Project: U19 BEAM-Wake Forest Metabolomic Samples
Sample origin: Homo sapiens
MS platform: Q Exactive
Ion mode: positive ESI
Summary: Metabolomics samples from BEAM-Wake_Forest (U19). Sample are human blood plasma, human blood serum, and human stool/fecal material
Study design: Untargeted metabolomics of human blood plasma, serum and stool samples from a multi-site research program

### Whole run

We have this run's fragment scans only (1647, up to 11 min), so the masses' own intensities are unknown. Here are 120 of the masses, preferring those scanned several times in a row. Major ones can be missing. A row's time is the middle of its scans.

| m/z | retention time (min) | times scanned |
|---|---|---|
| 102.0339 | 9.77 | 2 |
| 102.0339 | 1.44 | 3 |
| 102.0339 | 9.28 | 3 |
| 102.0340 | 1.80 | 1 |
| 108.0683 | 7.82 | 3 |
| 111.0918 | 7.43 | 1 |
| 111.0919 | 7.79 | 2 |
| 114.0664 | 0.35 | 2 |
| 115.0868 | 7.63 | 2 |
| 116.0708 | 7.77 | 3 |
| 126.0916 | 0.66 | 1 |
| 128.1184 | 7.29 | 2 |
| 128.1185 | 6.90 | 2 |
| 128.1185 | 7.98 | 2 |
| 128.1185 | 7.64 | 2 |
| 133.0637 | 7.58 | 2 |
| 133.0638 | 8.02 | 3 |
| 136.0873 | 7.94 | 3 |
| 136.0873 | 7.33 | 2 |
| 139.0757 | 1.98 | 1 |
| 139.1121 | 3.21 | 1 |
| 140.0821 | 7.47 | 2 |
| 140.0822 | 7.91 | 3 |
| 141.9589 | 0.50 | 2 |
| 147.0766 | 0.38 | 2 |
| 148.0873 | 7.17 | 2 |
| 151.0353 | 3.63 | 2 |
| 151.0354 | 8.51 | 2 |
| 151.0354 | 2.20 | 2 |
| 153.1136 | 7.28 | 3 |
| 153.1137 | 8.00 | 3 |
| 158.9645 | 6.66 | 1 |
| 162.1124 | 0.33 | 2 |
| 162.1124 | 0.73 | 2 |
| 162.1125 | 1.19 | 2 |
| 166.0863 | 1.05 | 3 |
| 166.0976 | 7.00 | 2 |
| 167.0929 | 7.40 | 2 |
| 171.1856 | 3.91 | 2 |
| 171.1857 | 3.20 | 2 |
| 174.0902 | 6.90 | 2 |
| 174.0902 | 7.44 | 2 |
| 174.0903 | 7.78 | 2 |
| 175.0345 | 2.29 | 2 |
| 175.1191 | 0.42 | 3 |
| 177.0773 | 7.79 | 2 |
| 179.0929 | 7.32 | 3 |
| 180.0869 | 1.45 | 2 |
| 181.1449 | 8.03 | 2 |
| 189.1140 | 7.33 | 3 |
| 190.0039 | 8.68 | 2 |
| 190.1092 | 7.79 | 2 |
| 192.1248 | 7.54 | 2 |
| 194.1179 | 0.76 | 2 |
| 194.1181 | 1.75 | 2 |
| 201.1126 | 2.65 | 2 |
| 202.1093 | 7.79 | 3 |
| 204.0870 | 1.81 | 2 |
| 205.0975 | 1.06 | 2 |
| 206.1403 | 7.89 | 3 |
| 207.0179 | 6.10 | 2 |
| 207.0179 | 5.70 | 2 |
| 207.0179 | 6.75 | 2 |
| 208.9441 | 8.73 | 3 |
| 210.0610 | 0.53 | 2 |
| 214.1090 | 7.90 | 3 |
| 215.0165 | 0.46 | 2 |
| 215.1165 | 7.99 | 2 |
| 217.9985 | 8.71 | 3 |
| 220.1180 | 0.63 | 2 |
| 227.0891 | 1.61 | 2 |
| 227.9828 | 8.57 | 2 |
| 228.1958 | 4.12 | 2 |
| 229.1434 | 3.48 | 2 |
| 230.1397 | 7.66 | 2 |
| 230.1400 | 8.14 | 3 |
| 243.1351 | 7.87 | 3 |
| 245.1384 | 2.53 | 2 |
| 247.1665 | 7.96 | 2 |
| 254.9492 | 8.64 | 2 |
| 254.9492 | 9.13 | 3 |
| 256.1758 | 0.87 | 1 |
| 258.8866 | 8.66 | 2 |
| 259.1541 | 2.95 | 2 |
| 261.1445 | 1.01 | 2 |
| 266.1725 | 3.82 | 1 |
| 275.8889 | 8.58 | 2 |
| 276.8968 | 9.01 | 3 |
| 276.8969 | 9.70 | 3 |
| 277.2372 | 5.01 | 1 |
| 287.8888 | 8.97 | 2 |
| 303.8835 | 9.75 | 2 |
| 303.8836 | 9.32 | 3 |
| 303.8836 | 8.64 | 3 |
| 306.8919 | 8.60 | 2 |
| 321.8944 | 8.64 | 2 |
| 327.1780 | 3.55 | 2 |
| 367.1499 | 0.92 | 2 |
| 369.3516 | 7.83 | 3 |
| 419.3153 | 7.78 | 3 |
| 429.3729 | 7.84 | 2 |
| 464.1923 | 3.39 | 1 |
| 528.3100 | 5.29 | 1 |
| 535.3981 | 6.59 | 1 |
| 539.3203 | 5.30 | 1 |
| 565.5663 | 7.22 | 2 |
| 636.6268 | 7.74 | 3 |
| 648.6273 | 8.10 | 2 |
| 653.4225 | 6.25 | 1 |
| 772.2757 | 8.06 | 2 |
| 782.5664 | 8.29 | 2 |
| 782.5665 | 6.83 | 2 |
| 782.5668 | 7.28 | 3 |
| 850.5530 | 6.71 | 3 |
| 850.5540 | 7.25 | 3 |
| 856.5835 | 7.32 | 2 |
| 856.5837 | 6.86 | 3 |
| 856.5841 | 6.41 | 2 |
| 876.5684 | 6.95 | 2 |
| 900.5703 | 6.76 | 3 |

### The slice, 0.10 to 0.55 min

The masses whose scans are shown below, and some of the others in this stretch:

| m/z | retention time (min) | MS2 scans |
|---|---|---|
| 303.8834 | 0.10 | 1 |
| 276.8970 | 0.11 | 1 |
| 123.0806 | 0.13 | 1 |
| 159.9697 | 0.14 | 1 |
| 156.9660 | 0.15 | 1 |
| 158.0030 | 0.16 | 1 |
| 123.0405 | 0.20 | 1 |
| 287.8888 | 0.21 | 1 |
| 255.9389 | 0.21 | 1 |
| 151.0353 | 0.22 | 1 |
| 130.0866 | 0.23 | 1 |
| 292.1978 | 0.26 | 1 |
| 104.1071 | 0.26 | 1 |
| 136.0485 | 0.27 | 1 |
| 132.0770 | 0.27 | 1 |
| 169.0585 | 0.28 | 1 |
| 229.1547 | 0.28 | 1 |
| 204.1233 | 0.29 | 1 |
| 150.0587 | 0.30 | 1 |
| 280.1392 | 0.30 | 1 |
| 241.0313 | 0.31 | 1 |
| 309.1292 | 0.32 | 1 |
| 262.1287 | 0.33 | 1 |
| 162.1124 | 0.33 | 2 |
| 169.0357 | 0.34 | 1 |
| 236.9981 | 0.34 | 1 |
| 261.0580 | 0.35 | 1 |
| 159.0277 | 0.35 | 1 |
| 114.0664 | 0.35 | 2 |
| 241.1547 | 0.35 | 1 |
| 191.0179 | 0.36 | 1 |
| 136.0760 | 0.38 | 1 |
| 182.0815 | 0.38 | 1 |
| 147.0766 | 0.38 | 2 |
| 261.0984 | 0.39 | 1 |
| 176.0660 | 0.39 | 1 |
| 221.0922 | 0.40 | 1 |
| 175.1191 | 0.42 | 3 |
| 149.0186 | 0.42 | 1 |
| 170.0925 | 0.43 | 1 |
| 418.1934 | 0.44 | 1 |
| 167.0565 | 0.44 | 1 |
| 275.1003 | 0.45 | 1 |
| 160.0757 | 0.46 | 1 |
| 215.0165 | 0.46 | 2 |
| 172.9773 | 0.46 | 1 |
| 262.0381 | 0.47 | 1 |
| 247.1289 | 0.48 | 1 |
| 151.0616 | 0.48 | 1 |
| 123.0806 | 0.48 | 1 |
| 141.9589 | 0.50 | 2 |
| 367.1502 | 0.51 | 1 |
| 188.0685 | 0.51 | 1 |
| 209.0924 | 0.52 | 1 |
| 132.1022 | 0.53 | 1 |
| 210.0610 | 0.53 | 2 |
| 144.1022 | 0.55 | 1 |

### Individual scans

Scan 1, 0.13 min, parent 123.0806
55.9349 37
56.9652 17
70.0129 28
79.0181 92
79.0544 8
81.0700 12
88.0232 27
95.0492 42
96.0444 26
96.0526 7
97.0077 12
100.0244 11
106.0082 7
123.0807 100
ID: C8H11O+; most likely C8H10O as [M+H]+. No structure assigned.

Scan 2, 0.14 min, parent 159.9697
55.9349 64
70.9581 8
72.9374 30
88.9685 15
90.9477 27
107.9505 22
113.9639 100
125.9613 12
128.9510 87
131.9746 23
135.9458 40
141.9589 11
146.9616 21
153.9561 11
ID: Likely inorganic or metal-containing ion.

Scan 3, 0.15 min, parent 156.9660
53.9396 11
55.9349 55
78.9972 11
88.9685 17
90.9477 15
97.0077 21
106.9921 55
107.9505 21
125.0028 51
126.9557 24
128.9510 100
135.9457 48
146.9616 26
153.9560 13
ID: Likely inorganic or metal-containing ion.

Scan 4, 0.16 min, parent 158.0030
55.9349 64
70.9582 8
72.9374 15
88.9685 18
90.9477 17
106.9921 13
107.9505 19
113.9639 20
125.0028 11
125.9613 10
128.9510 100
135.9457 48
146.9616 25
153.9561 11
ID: Likely inorganic or metal-containing ion.

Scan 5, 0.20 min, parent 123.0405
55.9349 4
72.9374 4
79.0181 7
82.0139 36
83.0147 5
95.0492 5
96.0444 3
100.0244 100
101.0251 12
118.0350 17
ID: Probably not a sample metabolite as such: magnesium adduct ion, MgC4H7N2O+.

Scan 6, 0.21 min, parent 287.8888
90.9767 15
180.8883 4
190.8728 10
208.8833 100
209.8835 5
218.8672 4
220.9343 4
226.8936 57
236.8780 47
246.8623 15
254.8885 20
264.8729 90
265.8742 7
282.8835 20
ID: Likely inorganic or metal-containing ion.

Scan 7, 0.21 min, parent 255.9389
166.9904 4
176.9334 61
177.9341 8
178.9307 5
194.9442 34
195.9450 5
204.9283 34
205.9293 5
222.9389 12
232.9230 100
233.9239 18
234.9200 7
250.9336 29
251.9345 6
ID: Likely inorganic or metal-containing ion.

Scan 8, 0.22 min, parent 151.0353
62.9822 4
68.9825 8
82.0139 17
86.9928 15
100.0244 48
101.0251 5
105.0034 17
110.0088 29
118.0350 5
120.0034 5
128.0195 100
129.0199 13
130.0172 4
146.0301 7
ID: Probably not a sample metabolite as such: magnesium adduct ion, MgC5H7N2O2+.

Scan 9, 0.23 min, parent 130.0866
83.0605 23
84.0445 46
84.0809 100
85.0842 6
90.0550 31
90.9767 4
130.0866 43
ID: Tentatively Pipecolic acid, O=C(O)C1CCCCN1 (C6H11NO2, [M+H]+). Likely class: Carboxylic acids and derivatives.
Ranked candidates for C6H11NO2 [M+H]+: 67% Pipecolic acid, O=C(O)C1CCCCN1; 33% not listed
Peak assignments: 84.0445 = C4H6NO+ (loss of C2H6O); 84.0809 = C5H10N+ (loss of CH2O2); 90.0550 = C3H8NO2+ (loss of C3H4); 130.0866 = C6H12NO2+ precursor

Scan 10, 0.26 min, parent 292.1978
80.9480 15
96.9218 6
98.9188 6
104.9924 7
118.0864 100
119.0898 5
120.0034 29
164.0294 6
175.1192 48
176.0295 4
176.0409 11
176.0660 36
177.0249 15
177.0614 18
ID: Best ion formula, uncertain: C11H26N5O4+. This ion alone may not settle the call.
Peak assignments: 118.0864 = C5H12NO2+; 175.1192 = C6H15N4O2+; 176.0660 = C5H10N3O4+; 177.0614 = C4H9N4O4+

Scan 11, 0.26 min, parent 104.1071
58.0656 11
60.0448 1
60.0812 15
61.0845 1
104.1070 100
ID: Likely Choline, C[N+](C)(C)CCO (C5H14NO, [M]+). Likely class: Organonitrogen compounds.
Ranked candidates for C5H14NO [M]+: 77% Choline, C[N+](C)(C)CCO; 23% not listed
Peak assignments: 58.0656 = C3H8N+ dimethyliminium; 60.0448 = C2H6NO+ (loss of C3H8); 60.0812 = C3H10N+ protonated trimethylamine; 104.1070 = C5H14NO+ precursor

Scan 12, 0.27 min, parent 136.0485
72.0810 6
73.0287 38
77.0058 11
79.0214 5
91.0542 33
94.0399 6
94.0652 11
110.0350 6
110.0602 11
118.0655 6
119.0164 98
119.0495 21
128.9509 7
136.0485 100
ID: By mass alone: 94.0399 C4H4N3+, 73.0287 C3H5O2+.

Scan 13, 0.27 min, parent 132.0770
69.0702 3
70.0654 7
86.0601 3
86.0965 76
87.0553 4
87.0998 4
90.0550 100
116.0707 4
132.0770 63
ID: Likely Creatine, CN(CC(=O)O)C(=N)N (C4H9N3O2, [M+H]+). Likely class: Carboxylic acids and derivatives.
Ranked candidates for C4H9N3O2 [M+H]+: 89% Creatine, CN(CC(=O)O)C(=N)N; 11% not listed
Peak assignments: 87.0553 = C3H7N2O+ (loss of CH3NO); 90.0550 = C3H8NO2+ (loss of CH2N2); 132.0770 = C4H10N3O2+ precursor

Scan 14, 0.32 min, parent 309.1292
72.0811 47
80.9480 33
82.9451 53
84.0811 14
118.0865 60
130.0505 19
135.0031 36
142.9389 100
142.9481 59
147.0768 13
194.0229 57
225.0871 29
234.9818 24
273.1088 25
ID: Composition C11H21N2O8+; not identified further. A better scan would help confirm this.

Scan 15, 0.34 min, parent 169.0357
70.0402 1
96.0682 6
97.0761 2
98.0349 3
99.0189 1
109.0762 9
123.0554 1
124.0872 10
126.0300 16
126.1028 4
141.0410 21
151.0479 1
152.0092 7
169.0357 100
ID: Likely Uric acid, O=c1[nH]c(=O)c2[nH]c(O)nc2[nH]1 (C5H4N4O3, [M+H]+).
Ranked candidates for C5H4N4O3 [M+H]+: 87% Uric acid, O=c1[nH]c(=O)c2[nH]c(O)nc2[nH]1; 4% 2,4-dihydro-1H-pyrazolo[4,3-d]pyrimidine-3,5,7-trione, O=c1[nH]c(=O)c2[nH][nH]c(=O)c2[nH]1; 9% not listed
Peak assignments: 98.0349 = C3H4N3O+ (loss of C2HNO2); 99.0189 = C3H3N2O2+ (loss of C2H2N2O); 126.0300 = C4H4N3O2+ (loss of HNCO); 141.0410 = C4H5N4O2+ (loss of CO); 169.0357 = C5H5N4O3+ precursor

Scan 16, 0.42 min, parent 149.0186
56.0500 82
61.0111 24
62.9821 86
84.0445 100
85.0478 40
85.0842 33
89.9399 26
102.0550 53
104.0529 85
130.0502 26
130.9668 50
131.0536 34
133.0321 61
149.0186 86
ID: No annotation.

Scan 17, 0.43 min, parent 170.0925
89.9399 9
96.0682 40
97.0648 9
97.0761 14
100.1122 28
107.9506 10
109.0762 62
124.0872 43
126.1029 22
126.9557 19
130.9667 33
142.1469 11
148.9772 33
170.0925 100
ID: C7H12N3O2+; most likely C7H11N3O2 as [M+H]+. No structure assigned. Likely class: Carboxylic acids and derivatives.
Ranked candidates for C7H11N3O2 [M+H]+: 45% 1-Methyl-L-histidine, Cn1cnc(CC(N)C(=O)O)c1; 39% 3-methylhistidine, Cn1cncc1CC(N)C(=O)O; 16% not listed
Peak assignments: 97.0648 = C6H9O+ (loss of CH3N3O); 97.0761 = C5H9N2+ (loss of C2H3NO2); 109.0762 = C6H9N2+ (loss of CH3NO2); 124.0872 = C6H10N3+ (loss of CH2O2); 126.1029 = C6H12N3+ (loss of CO2); 170.0925 = C7H12N3O2+ precursor

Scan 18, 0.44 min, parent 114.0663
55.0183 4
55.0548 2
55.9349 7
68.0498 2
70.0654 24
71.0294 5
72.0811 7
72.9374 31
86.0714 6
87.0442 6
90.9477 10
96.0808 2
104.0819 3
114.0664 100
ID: Elutes with scan 13, and together they fit one molecule, C4H9N3O2, as [M+H]+ there and [M+H-H2O]+ here. The ion is then C4H8N3O+.

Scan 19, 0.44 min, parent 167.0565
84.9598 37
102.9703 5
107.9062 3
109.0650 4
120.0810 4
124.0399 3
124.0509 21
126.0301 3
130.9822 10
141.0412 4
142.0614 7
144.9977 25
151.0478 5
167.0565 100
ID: C6H7N4O2+; most likely C6H6N4O2 as [M+H]+. No structure assigned.

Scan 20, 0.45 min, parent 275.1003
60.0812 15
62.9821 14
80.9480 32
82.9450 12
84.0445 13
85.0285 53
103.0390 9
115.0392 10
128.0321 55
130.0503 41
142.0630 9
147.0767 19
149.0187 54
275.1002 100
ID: C12H16N2NaO4+; most likely C12H16N2O4 as [M+Na]+. No structure assigned. Likely class: Carboxylic acids and derivatives.
Ranked candidates for C12H16N2O4 [M+Na]+: 5% H-Phe-Ser-OH, NC(Cc1ccccc1)C(=O)NC(CO)C(=O)O; 5% Ser-phe, NC(CO)C(=O)NC(Cc1ccccc1)C(=O)O; 90% not listed
Peak assignments: 60.0812 = C3H10N+; 84.0445 = C4H6NO+; 85.0285 = C4H5O2+; 103.0390 = C4H7O3+; 115.0392 = C5H7O3+; 128.0321 = C3H7NNaO3+; 130.0503 = C5H8NO3+; 142.0630 = C8H9NNa+; 147.0767 = C5H11N2O3+; 275.1002 = C12H16N2NaO4+ precursor

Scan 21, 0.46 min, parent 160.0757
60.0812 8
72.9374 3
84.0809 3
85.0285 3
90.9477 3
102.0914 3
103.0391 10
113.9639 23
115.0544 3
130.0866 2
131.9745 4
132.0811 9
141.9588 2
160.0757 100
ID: C10H10NO+; most likely C10H9NO as [M+H]+. No structure assigned.

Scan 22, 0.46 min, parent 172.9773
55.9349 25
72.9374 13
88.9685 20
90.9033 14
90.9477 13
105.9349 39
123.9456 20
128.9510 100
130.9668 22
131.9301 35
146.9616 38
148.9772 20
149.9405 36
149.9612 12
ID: Likely inorganic or metal-containing ion.

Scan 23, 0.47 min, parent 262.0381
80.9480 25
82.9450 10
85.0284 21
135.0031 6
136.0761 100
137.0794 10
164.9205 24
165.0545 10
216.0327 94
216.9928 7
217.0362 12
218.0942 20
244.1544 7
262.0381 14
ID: Tentatively tyrosine O-sulfate, NC(Cc1ccc(OS(=O)(=O)O)cc1)C(=O)O (C9H11NO6S, [M+H]+). Likely class: Carboxylic acids and derivatives.
Ranked candidates for C9H11NO6S [M+H]+: 67% tyrosine O-sulfate, NC(Cc1ccc(OS(=O)(=O)O)cc1)C(=O)O; 7% N-sulfotyrosine, O=C(O)C(Cc1ccc(O)cc1)NS(=O)(=O)O; 26% not listed
Peak assignments: 85.0284 = C4H5O2+; 136.0761 = C8H10NO+; 165.0545 = C9H9O3+ (loss of H3NO3S); 216.0327 = C8H10NO4S+ (loss of CH2O2); 262.0381 = C9H12NO6S+ precursor

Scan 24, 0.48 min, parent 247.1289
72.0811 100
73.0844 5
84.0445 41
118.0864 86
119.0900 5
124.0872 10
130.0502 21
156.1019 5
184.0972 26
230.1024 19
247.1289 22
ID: Likely gamma-glutamylvaline, CC(C)C(NC(=O)CCC(N)C(=O)O)C(=O)O (C10H18N2O5, [M+H]+). Likely class: Carboxylic acids and derivatives.
Ranked candidates for C10H18N2O5 [M+H]+: 70% gamma-glutamylvaline, CC(C)C(NC(=O)CCC(N)C(=O)O)C(=O)O; 4% 2-amino-5-[[(1S)-1-carboxybutyl]amino]-5-oxopentanoic acid, CCCC(NC(=O)CCC(N)C(=O)O)C(=O)O; 26% not listed
Peak assignments: 72.0811 = C4H10N+ valine immonium; 84.0445 = C4H6NO+; 118.0864 = C5H12NO2+ (*NC(C(=O)O)C(C)C); 130.0502 = C5H8NO3+ (*C(=O)CCC(N)C(=O)O); 156.1019 = C8H14NO2+ (loss of C2H5NO3); 184.0972 = C9H14NO3+ (loss of CH5NO2); 230.1024 = C10H16NO5+ (loss of NH3); 247.1289 = C10H19N2O5+ precursor

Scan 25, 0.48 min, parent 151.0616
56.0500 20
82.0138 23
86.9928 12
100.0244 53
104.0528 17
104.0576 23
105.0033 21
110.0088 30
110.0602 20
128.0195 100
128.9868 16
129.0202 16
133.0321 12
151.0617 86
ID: Best ion formula, uncertain: C5H12NO2S+. The selected precursor is its M+1 isotope peak.

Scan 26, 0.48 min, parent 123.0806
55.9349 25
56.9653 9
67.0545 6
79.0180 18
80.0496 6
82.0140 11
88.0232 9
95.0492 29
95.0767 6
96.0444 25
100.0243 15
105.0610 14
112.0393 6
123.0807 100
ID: C8H11O+; most likely C8H10O as [M+H]+. No structure assigned.

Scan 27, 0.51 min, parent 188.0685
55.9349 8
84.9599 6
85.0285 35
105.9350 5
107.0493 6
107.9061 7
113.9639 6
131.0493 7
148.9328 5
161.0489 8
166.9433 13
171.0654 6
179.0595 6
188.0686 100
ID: Composition C9H11NNaO2+; not identified further. This ion alone may not settle the call.

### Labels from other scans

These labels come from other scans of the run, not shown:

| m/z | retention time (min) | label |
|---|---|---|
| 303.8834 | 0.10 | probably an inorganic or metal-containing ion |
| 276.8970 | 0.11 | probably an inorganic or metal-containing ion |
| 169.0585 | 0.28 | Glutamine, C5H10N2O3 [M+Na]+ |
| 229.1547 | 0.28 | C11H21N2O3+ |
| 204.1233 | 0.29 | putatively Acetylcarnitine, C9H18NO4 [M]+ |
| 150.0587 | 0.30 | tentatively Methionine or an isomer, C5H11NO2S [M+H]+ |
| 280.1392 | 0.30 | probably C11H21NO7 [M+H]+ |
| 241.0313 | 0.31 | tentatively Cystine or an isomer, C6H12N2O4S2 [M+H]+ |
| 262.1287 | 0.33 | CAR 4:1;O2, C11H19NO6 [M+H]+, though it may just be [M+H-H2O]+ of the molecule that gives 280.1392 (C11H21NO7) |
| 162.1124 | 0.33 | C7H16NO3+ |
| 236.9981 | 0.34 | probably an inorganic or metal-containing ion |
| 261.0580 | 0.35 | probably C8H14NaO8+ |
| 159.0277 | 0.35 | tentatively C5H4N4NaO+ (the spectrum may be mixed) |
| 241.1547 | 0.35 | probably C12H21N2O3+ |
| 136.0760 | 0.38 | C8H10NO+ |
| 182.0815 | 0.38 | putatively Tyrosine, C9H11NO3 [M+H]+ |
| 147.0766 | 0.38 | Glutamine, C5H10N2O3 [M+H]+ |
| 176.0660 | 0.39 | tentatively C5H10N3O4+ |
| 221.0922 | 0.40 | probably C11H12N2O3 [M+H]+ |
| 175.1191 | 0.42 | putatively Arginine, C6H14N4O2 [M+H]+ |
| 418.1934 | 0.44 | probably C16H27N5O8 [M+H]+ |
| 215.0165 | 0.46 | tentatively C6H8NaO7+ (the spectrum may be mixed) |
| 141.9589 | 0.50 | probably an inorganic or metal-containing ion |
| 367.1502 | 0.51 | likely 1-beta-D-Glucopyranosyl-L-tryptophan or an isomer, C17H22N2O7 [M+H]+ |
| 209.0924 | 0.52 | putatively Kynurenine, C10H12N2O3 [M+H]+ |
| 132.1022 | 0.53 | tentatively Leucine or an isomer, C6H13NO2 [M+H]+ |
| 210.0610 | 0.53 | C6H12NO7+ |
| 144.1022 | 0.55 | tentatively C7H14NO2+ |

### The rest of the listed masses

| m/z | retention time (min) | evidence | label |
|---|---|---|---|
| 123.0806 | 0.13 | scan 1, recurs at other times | probably C8H10O [M+H]+ (perhaps background, or a peak's tail) |
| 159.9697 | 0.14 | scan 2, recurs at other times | probably an inorganic or metal-containing ion (perhaps background, or a peak's tail) |
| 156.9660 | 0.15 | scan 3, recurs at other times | probably an inorganic or metal-containing ion (perhaps background, or a peak's tail) |
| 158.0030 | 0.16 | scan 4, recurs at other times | probably an inorganic or metal-containing ion (perhaps background, or a peak's tail) |
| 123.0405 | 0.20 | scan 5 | probably a magnesium adduct ion |
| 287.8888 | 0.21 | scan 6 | probably an inorganic or metal-containing ion |
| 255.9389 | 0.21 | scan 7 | probably an inorganic or metal-containing ion |
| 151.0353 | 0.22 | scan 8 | probably a magnesium adduct ion |
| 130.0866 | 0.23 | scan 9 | tentatively Pipecolic acid, C6H11NO2 [M+H]+ |
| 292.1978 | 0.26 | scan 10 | tentatively C11H26N5O4+ |
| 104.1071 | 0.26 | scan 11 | likely Choline, C5H14NO [M]+ |
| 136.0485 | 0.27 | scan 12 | unassigned |
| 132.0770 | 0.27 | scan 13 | likely Creatine, C4H9N3O2 [M+H]+ |
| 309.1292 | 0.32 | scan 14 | probably C11H21N2O8+ |
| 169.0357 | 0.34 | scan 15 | likely Uric acid, C5H4N4O3 [M+H]+ |
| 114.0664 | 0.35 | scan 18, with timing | probably [M+H-H2O]+ of the molecule that gives 132.0770 (likely Creatine) |
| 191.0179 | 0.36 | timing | probably [M+Na]+ of the molecule that gives 169.0357 (likely Uric acid) |
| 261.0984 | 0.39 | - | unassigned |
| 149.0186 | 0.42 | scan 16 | unassigned |
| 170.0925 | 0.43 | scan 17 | probably C7H11N3O2 [M+H]+ |
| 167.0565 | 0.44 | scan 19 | probably C6H6N4O2 [M+H]+ |
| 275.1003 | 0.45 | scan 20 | probably C12H16N2O4 [M+Na]+ |
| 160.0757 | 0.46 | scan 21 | probably C10H9NO [M+H]+ |
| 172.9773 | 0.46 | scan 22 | probably an inorganic or metal-containing ion |
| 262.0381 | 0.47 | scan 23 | tentatively tyrosine O-sulfate, C9H11NO6S [M+H]+ |
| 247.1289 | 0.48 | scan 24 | likely gamma-glutamylvaline, C10H18N2O5 [M+H]+ |
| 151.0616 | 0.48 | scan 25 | perhaps an isotope peak of C5H12NO2S+ |
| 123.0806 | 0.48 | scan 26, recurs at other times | probably C8H10O [M+H]+ (perhaps background, or a peak's tail) |
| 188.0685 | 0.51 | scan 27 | probably C9H11NNaO2+ |

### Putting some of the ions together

- At 0.27 min, 2 masses probably come from one molecule, likely Creatine (C4H9N3O2): 132.0770 [M+H]+ and 114.0664 [M+H-H2O]+.
- At 0.34 min, 2 masses probably come from one molecule, likely Uric acid (C5H4N4O3): 169.0357 [M+H]+ and 191.0179 [M+Na]+.